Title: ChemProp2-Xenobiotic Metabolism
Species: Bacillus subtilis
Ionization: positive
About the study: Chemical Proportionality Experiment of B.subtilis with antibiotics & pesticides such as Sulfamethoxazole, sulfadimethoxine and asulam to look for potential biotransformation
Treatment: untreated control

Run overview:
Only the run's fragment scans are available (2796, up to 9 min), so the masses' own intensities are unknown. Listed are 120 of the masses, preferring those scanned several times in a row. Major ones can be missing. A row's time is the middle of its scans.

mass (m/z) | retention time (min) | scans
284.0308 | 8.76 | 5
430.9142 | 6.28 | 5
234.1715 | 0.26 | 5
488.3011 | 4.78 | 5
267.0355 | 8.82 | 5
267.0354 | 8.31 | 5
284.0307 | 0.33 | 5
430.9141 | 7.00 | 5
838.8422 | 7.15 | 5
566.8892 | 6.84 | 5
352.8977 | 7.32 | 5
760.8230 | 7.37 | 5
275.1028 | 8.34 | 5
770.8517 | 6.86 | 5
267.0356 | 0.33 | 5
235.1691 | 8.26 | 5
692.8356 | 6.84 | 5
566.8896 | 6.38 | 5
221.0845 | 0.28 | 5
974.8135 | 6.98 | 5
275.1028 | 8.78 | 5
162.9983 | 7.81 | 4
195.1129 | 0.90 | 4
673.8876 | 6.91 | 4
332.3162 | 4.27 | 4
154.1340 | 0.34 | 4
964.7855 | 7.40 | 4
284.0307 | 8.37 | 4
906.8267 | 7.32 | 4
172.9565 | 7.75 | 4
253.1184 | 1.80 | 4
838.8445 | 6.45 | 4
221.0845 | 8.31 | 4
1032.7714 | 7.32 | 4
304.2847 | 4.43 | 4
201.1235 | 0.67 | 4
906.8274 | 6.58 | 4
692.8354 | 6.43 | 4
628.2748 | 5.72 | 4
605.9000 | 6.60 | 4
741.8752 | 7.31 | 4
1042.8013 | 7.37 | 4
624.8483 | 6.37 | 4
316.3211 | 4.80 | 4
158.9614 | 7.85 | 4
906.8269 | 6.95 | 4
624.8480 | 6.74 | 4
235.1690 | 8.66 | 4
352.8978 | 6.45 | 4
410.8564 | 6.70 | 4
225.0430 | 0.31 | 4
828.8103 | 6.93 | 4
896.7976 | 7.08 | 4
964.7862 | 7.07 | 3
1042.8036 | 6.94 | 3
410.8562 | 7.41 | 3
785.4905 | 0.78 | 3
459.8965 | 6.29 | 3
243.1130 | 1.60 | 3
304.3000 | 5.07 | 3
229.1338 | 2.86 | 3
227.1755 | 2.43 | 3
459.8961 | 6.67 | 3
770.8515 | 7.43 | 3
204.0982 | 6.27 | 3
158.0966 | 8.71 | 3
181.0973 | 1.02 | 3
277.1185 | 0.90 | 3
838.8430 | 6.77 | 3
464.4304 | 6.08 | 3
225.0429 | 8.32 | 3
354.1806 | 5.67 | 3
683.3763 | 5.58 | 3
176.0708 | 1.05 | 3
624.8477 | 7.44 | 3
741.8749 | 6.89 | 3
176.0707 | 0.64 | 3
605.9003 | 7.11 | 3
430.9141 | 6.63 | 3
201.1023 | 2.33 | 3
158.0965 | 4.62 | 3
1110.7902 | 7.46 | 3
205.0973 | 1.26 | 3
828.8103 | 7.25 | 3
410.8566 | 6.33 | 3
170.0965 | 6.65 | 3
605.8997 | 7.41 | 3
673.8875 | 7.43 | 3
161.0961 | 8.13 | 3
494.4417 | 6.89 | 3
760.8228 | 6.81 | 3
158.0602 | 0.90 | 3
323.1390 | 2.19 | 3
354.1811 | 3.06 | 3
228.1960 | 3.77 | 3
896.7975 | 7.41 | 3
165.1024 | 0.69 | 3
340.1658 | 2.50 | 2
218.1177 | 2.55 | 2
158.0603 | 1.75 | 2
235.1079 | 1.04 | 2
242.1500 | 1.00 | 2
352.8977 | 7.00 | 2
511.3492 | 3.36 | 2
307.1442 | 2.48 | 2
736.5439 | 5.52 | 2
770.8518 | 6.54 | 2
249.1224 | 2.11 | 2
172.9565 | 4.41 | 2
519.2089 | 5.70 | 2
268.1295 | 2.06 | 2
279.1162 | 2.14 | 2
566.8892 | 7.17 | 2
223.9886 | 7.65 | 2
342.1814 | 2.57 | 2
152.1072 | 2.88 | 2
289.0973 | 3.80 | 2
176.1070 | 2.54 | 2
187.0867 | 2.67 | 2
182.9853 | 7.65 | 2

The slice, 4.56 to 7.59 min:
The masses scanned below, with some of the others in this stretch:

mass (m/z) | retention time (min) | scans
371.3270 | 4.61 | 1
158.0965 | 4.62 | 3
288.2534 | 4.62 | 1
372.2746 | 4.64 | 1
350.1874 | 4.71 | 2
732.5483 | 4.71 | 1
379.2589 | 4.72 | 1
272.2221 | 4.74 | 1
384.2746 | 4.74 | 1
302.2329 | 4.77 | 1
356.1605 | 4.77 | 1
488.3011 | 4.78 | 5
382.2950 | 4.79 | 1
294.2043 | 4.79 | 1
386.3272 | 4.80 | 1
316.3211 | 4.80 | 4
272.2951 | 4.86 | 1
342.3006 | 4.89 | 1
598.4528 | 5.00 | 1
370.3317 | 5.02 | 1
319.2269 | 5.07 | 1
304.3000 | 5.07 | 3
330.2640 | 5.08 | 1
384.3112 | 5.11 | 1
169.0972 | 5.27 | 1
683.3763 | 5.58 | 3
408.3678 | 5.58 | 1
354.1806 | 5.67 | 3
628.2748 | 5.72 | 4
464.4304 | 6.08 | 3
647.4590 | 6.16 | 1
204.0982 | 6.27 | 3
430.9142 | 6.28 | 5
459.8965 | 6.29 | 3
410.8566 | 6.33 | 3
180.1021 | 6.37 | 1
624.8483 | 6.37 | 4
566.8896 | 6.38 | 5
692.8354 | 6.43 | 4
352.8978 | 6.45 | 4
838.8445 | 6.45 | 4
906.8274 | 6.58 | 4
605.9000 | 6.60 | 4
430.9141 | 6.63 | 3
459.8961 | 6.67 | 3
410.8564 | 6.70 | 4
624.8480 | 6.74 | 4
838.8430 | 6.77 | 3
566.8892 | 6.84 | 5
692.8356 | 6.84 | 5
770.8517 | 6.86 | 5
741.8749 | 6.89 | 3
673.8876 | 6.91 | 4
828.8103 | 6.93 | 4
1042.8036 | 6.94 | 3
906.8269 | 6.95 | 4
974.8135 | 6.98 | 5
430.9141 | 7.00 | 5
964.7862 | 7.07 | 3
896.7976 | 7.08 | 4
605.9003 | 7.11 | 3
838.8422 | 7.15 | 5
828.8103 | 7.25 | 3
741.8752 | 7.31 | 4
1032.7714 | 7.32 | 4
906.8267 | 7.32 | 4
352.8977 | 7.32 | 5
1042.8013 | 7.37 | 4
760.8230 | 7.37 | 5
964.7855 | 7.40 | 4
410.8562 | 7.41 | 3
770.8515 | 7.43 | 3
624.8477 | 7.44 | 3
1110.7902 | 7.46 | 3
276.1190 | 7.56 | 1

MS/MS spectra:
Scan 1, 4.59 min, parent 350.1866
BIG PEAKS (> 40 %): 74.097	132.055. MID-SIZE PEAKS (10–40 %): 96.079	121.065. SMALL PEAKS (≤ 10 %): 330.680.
Fragments with one fitting formula: 121.065 C8H9O+, 74.097 C4H12N+.

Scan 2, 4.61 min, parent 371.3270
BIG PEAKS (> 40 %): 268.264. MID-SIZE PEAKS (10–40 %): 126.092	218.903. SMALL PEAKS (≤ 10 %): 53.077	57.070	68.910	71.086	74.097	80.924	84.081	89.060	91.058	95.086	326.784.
Composition C21H43N2O3+; not identified further.
Fragment ions:
  74.097 C4H12N+
  84.081 C5H10N+
  126.092 C7H12NO+
  268.264 C17H34NO+

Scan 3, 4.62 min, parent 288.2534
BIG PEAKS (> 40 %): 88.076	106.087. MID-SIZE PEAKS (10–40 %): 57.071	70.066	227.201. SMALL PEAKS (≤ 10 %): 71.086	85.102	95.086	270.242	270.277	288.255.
[M+H]+, C16H33NO3, C(CCC)CCCCCCCC(=O)N(CCO)CCO, Lauryl diethanolamide [level 2] Chain, branch and double-bond positions are not determined. (Fatty Acyls).
Fragment ions:
  57.071 C4H9+
  70.066 C4H8N+
  71.086 C5H11+
  85.102 C6H13+
  88.076 C4H10NO+
  95.086 C7H11+
  106.087 C4H12NO2+
  227.201 C14H27O2+ loss of C2H7NO
  288.255 C16H34NO3+ precursor

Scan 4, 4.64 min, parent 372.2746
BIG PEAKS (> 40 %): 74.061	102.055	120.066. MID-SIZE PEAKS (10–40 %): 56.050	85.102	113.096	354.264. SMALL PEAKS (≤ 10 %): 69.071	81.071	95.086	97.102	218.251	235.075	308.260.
Ion C20H38NO5+, likely [M+H]+ of C20H37NO5; structure open. Class: Carboxylic acids and derivatives.
Fragment ions:
  56.050 C3H6N+
  69.071 C5H9+
  74.061 C3H8NO+
  81.071 C6H9+
  85.102 C6H13+
  95.086 C7H11+
  97.102 C7H13+
  102.055 C4H8NO2+
  113.096 C7H13O+
  120.066 C4H10NO3+
  308.260 C19H34NO2+ loss of CH2O2 + H2O
  354.264 C20H36NO4+ loss of H2O

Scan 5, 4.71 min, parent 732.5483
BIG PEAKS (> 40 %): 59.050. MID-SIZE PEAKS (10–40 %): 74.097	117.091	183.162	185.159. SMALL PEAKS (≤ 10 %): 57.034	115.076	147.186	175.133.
Composition C36H78NO13+; not identified further. Class: Organooxygen compounds.
Fragment ions:
  57.034 C3H5O+
  59.050 C3H7O+
  117.091 C6H13O2+
  175.133 C9H19O3+

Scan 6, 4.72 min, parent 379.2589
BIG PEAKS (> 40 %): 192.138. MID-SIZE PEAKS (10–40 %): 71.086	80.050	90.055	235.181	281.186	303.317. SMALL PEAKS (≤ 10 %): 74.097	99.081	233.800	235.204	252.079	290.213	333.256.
Tentative composition C21H35N2O4+. Class: Carboxylic acids and derivatives.
Fragment ions:
  71.086 C5H11+
  74.097 C4H12N+
  80.050 C5H6N+
  90.055 C3H8NO2+
  99.081 C6H11O+
  192.138 C12H18NO+
  235.181 C14H23N2O+
  281.186 C15H25N2O3+ loss of C6H10O
  290.213 C18H28NO2+ loss of C3H7NO2

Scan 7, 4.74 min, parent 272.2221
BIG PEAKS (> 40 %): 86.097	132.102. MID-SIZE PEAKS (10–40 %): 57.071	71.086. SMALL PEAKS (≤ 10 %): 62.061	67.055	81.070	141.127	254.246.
Ion C15H30NO3+, likely [M+H]+ of C15H29NO3; structure open. Class: Carboxylic acids and derivatives.
Structure candidates for C15H29NO3 [M+H]+, most likely first:
  Leu-C9:0, CCCCCCCCC(=O)NC(CC(C)C)C(=O)O (in silico), p=12%
  4-methyl-2-(7-methyloctanoylamino)pentanoic acid, CC(C)CCCCCC(=O)NC(CC(C)C)C(=O)O, p=4%
  other, p=84%
Fragment ions:
  57.071 C4H9+
  71.086 C5H11+
  81.070 C6H9+
  86.097 C5H12N+
  132.102 C6H14NO2+
  141.127 C9H17O+

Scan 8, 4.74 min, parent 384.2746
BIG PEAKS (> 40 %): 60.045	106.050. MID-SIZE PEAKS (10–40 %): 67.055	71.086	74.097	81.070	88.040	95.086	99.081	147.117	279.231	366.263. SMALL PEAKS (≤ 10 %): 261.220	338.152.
Ion C21H38NO5+, likely [M+H]+ of C21H37NO5; structure open. Class: Carboxylic acids and derivatives.
Fragment ions:
  60.045 C2H6NO+
  67.055 C5H7+
  71.086 C5H11+
  74.097 C4H12N+
  81.070 C6H9+
  88.040 C3H6NO2+
  95.086 C7H11+
  99.081 C6H11O+
  106.050 C3H8NO3+
  147.117 C11H15+

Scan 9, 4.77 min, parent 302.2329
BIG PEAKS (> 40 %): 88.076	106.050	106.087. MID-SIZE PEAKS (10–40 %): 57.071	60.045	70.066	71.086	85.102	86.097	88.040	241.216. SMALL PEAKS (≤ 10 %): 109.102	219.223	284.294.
C16H31NO4, [M+H]+: Ser-C13:0 or an isomer (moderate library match). CCCCCCCCCCCCC(=O)NC(CO)C(=O)O Branching and double-bond position are not determined by this spectrum.
Fragment ions:
  57.071 C4H9+
  60.045 C2H6NO+
  71.086 C5H11+
  85.102 C6H13+
  88.040 C3H6NO2+
  106.050 C3H8NO3+
  109.102 C8H13+

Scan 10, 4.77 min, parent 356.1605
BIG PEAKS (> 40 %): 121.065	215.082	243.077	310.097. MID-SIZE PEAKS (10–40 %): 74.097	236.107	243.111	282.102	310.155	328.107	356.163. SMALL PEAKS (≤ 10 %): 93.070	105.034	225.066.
Neutral losses: CH2O2 to 310.155. Fragments with one fitting formula: 121.065 C8H9O+, 93.070 C7H9+.

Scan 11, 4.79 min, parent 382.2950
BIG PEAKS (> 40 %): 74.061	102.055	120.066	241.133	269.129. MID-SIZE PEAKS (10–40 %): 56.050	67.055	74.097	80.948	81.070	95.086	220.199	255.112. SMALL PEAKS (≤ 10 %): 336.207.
Composition C22H40NO4+; not identified further.
Fragment ions:
  56.050 C3H6N+
  67.055 C5H7+
  74.061 C3H8NO+
  74.097 C4H12N+
  81.070 C6H9+
  95.086 C7H11+
  102.055 C4H8NO2+
  120.066 C4H10NO3+

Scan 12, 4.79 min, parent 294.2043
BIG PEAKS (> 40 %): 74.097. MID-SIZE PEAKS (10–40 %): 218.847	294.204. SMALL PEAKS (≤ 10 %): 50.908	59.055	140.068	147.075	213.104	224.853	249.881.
Comes out with scan 7, and the two masses fit one molecule, C15H29NO3, as [M+H]+ there and [M+Na]+ here. That would make the ion C15H29NNaO3+.
Fragment ions:
  74.097 C4H12N+
  140.068 C5H11NNaO2+
  294.204 C15H29NNaO3+ precursor

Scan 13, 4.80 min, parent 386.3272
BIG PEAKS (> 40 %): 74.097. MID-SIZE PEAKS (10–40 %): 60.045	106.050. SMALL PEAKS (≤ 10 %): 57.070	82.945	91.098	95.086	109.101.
Composition C22H44NO4+; not identified further. Class: Carboxylic acids and derivatives.
Fragment ions:
  57.070 C4H9+
  60.045 C2H6NO+
  74.097 C4H12N+
  95.086 C7H11+
  106.050 C3H8NO3+
  109.101 C8H13+

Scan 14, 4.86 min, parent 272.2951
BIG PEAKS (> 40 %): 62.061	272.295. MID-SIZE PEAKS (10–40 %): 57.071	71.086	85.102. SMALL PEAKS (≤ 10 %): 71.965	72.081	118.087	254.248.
Ion C17H38NO+, likely [M+H]+ of C17H37NO; structure open.
Structure candidates for C17H37NO [M+H]+, most likely first:
  CCCCCCCCCCCCCC(C)NCCO (in silico), p=12%
  2-pentadecoxyethanamine, CCCCCCCCCCCCCCCOCCN, p=10%
  other, p=78%
Fragment ions:
  57.071 C4H9+
  62.061 C2H8NO+
  71.086 C5H11+
  72.081 C4H10N+
  85.102 C6H13+
  272.295 C17H38NO+ precursor

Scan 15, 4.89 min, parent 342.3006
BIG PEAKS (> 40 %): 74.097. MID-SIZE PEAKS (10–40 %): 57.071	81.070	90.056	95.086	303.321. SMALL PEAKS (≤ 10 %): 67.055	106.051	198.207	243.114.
Composition C20H40NO3+; not identified further.
Fragment ions:
  57.071 C4H9+
  67.055 C5H7+
  74.097 C4H12N+
  81.070 C6H9+
  90.056 C3H8NO2+
  95.086 C7H11+

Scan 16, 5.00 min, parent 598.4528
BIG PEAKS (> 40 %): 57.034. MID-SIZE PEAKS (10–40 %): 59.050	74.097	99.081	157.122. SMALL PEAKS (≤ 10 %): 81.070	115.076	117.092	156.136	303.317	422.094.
Ion C30H64NO10+, likely [M+NH4]+ of C30H60O10; structure open. Class: Organooxygen compounds.
Structure candidates for C30H60O10 [M+NH4]+, most likely first:
  C=CCOCC(C)OCC(C)OCC(C)OCC(C)OCC(C)OCC(C)OCC(C)OCC(C)OCC(C)O (in silico), p=18%
  C=CCOC(C)COC(C)COC(C)COC(C)COC(C)COC(C)COC(C)COC(C)COC(C)CO (in silico), p=5%
  other, p=77%
Fragment ions:
  57.034 C3H5O+
  59.050 C3H7O+
  81.070 C6H9+
  99.081 C6H11O+
  115.076 C6H11O2+
  117.092 C6H13O2+
  157.122 C9H17O2+

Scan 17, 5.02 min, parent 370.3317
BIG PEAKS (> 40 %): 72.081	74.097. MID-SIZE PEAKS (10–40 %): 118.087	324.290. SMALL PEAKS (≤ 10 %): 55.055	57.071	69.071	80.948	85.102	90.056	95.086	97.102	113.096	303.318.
Ion C22H44NO3+, likely [M+H]+ of C22H43NO3; structure open. Class: Carboxylic acids and derivatives.
Fragment ions:
  55.055 C4H7+
  57.071 C4H9+
  72.081 C4H10N+
  74.097 C4H12N+
  85.102 C6H13+
  95.086 C7H11+
  113.096 C7H13O+
  118.087 C5H12NO2+
  324.290 C20H38NO2+ loss of C2H6O

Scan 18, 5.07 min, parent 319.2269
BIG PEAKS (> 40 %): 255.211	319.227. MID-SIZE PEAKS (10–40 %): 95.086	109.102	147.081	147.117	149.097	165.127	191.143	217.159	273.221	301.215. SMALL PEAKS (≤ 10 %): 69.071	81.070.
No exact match. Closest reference: 7-hydroxy-1,4a-dimethyl-9-oxo-7-propan-2-yl-2,3,4,4b,5,6,10,10a-octahydrophenanthrene-1-carboxylic acid, CC(C)C1(O)C=C2C(=O)CC3C(C)(C(=O)O)CCCC3(C)C2CC1 ([M+H-H2O]+ 317.2111), shifted by +2.0157 (+H2). Ion formula C20H31O3+. The formula is firmer than the structure.
Fragment ions:
  81.070 C6H9+
  95.086 C7H11+
  109.102 C8H13+
  147.081 C10H11O+
  147.117 C11H15+
  149.097 C10H13O+
  165.127 C11H17O+
  191.143 C13H19O+
  217.159 C15H21O+
  255.211 C19H27+ loss of CH2O2 + H2O
  273.221 C19H29O+ loss of CH2O2
  319.227 C20H31O3+ precursor

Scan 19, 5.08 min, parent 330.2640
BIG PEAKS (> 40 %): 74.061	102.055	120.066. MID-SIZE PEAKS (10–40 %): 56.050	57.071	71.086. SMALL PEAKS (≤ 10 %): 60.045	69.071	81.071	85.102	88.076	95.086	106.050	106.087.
Ion C18H36NO4+, likely [M+H]+ of C18H35NO4; structure open. Class: Carboxylic acids and derivatives.
Structure candidates for C18H35NO4 [M+H]+, most likely first:
  2-[2-hydroxyethyl(tetradecanoyl)amino]acetic acid, CCCCCCCCCCCCCC(=O)N(CCO)CC(=O)O, p=43%
  Thr-C14:0, CCCCCCCCCCCCCC(=O)NC(C(=O)O)C(C)O, p=5%
  other, p=52%
Fragment ions:
  56.050 C3H6N+
  57.071 C4H9+
  71.086 C5H11+
  74.061 C3H8NO+
  81.071 C6H9+
  85.102 C6H13+
  88.076 C4H10NO+
  95.086 C7H11+
  102.055 C4H8NO2+
  106.050 C3H8NO3+
  106.087 C4H12NO2+
  120.066 C4H10NO3+

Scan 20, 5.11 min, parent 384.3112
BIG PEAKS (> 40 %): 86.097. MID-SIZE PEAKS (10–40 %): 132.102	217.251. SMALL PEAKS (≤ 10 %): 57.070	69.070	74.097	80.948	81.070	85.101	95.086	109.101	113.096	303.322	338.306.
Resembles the [M+H]+ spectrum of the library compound (CCCCCCCCCCCCCCC(=O)NC(CC(C)C)C(=O)O, m/z 356.3159); the precursor differs by +CO. Likely C22H41NO4, observed as [M+H]+. The link is tentative.
Fragment ions:
  57.070 C4H9+
  69.070 C5H9+
  81.070 C6H9+
  85.101 C6H13+
  86.097 C5H12N+
  95.086 C7H11+
  109.101 C8H13+
  113.096 C7H13O+
  132.102 C6H14NO2+
  338.306 C21H40NO2+ loss of CH2O2

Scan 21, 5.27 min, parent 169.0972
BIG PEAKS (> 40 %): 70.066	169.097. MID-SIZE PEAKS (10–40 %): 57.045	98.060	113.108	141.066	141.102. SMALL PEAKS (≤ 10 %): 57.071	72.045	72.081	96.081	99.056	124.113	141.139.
[M+H]+ of C8H12N2O2; best candidate, uncertain: Cyclo(-Ala-Pro), CC1N=C(O)C2CCCN2C1=O.
Structure candidates for C8H12N2O2 [M+H]+, most likely first:
  Cyclo(-Ala-Pro), CC1N=C(O)C2CCCN2C1=O, p=64%
  3-methyl-6-propan-2-ylidenepiperazine-2,5-dione, CC(C)=C1NC(=O)C(C)NC1=O, p=3%
  other, p=33%
Fragment ions:
  57.045 C2H5N2+
  57.071 C4H9+
  70.066 C4H8N+ loss of C4H5NO2
  72.045 C3H6NO+ loss of C5H7NO
  72.081 C4H10N+ loss of C4H3NO2
  96.081 C6H10N+ loss of C2H3NO2
  98.060 C5H8NO+ loss of C3H5NO
  99.056 C4H7N2O+ loss of C4H6O
  113.108 C6H13N2+ loss of C2O2
  141.066 C6H9N2O2+ loss of C2H4
  141.102 C7H13N2O+ loss of CO
  169.097 C8H13N2O2+ precursor

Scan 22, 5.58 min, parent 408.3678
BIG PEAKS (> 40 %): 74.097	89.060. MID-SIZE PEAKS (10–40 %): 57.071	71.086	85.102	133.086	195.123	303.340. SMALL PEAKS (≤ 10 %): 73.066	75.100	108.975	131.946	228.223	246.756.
Composition C22H50NO5+; not identified further. Class: Organooxygen compounds.
Fragment ions:
  57.071 C4H9+
  71.086 C5H11+
  73.066 C4H9O+
  85.102 C6H13+
  195.123 C8H19O5+

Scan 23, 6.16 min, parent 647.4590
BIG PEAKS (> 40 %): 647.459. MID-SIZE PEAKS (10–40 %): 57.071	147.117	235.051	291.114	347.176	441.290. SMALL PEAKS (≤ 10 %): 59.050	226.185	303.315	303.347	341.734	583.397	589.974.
Ion C42H64O3P+, likely [M+H]+ of C42H63O3P; structure open. Class: Benzene and substituted derivatives.
Structure candidates for C42H63O3P [M+H]+, most likely first:
  Irgafos 168, CC(C)(C)c1ccc(OP(Oc2ccc(C(C)(C)C)cc2C(C)(C)C)Oc2ccc(C(C)(C)C)cc2C(C)(C)C)c(C(C)(C)C)c1, p=29%
  tris(3,5-ditert-butylphenyl) phosphite, CC(C)(C)c1cc(OP(Oc2cc(C(C)(C)C)cc(C(C)(C)C)c2)Oc2cc(C(C)(C)C)cc(C(C)(C)C)c2)cc(C(C)(C)C)c1, p=14%
  tris(2,3-ditert-butylphenyl) phosphite, CC(C)(C)c1cccc(OP(Oc2cccc(C(C)(C)C)c2C(C)(C)C)Oc2cccc(C(C)(C)C)c2C(C)(C)C)c1C(C)(C)C, p=6%
  tris(2,5-ditert-butylphenyl) phosphite, CC(C)(C)c1ccc(C(C)(C)C)c(OP(Oc2cc(C(C)(C)C)ccc2C(C)(C)C)Oc2cc(C(C)(C)C)ccc2C(C)(C)C)c1, p=5%
  tris(2,6-ditert-butylphenyl) phosphite, CC(C)(C)c1cccc(C(C)(C)C)c1OP(Oc1c(C(C)(C)C)cccc1C(C)(C)C)Oc1c(C(C)(C)C)cccc1C(C)(C)C, p=4%
  other, p=42%
Fragment ions:
  57.071 C4H9+
  147.117 C11H15+
  235.051 C12H12O3P+
  291.114 C16H20O3P+
  647.459 C42H64O3P+ precursor

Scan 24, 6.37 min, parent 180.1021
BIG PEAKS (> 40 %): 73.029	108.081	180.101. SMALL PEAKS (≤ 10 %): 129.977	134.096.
Composition C10H14NO2+; not identified further.
Structure candidates for C10H13NO2 [M+H]+, most likely first:
  3-hydroxy-N-(4-methylphenyl)propanamide, Cc1ccc(NC(=O)CCO)cc1, p=10%
  5-(3-hydroxypropionyl)-2,3-dihydro-1H-pyrrolizine, O=C(CCO)c1ccc2n1CCC2, p=3%
  other, p=87%
Fragment ions:
  73.029 C3H5O2+
  108.081 C7H10N+ loss of C3H4O2
  134.096 C9H12N+ loss of CH2O2
  180.101 C10H14NO2+ precursor

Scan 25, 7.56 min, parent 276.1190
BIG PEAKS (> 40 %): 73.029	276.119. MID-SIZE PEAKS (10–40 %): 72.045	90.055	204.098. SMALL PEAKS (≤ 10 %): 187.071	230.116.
Composition C10H18N3O6+; not identified further.
Fragment ions:
  72.045 C3H6NO+
  73.029 C3H5O2+
  90.055 C3H8NO2+
  204.098 C7H14N3O4+ loss of C3H4O2
  276.119 C10H18N3O6+ precursor

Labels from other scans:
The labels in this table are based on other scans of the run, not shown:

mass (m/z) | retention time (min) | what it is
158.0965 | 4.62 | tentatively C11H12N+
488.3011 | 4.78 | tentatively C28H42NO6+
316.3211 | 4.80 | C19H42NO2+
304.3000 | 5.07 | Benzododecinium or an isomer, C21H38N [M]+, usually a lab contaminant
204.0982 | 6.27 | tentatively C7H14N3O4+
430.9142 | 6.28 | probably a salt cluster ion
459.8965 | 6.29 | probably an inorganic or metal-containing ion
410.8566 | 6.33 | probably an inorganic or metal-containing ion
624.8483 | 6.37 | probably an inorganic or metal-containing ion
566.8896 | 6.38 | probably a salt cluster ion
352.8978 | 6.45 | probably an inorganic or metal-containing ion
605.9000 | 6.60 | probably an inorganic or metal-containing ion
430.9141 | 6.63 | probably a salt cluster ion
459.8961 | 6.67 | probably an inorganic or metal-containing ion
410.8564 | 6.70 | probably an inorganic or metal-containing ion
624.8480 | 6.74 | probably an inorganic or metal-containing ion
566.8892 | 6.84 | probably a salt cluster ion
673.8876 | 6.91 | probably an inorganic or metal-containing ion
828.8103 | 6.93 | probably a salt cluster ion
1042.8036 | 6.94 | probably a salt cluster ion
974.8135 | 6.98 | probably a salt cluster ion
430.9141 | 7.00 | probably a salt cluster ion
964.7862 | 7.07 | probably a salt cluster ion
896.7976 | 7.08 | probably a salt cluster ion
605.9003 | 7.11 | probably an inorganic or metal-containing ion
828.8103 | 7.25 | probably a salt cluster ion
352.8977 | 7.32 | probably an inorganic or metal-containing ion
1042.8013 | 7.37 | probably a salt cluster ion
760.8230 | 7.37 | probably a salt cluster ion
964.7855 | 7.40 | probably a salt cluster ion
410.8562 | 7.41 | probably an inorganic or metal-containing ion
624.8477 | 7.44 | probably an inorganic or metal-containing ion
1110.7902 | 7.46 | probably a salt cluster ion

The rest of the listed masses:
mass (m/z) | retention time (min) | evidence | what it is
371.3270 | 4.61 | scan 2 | C21H43N2O3+
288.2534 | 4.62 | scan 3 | putatively Lauryl diethanolamide or an isomer, C16H33NO3 [M+H]+, usually a lab contaminant
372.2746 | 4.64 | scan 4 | probably C20H37NO5 [M+H]+
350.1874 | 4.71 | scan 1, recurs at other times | unlabelled (perhaps background, or a peak's tail)
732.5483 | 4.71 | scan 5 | C36H78NO13+
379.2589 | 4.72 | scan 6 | tentatively C21H35N2O4+
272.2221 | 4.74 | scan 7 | probably C15H29NO3 [M+H]+
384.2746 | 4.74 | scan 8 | probably C21H37NO5 [M+H]+
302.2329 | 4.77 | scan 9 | tentatively Ser-C13:0 or an isomer, C16H31NO4 [M+H]+
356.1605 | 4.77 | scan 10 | unlabelled
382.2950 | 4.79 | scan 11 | C22H40NO4+
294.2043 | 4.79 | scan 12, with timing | probably [M+Na]+ of the molecule that gives 272.2221 (C15H29NO3)
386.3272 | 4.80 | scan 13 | C22H44NO4+
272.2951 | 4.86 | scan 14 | probably C17H37NO [M+H]+
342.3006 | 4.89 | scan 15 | C20H40NO3+
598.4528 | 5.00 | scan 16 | probably C30H60O10 [M+NH4]+
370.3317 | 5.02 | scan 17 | probably C22H43NO3 [M+H]+
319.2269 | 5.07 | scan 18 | C20H31O3+
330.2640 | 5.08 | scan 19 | probably C18H35NO4 [M+H]+
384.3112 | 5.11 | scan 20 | probably C22H41NO4 [M+H]+
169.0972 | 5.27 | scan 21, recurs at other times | tentatively Cyclo(-Ala-Pro), C8H12N2O2 [M+H]+ (perhaps background, or a peak's tail)
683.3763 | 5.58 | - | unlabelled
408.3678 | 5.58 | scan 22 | C22H50NO5+, in a PEG-type series, so probably a contaminant
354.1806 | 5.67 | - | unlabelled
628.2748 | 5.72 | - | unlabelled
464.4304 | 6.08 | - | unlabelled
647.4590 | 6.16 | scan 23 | probably C42H63O3P [M+H]+
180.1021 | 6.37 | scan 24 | C10H14NO2+
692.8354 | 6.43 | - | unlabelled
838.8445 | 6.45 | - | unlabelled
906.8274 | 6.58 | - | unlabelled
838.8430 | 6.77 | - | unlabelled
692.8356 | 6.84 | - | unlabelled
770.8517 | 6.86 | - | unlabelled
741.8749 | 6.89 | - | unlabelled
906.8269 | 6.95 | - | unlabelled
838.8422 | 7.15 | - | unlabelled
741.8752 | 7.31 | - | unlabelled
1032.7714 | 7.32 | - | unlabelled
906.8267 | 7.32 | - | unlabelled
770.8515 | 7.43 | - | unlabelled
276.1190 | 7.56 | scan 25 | C10H18N3O6+

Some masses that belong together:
- At 4.74 min, 2 masses probably come from one molecule, C15H29NO3: 272.2221 [M+H]+ and 294.2043 [M+Na]+.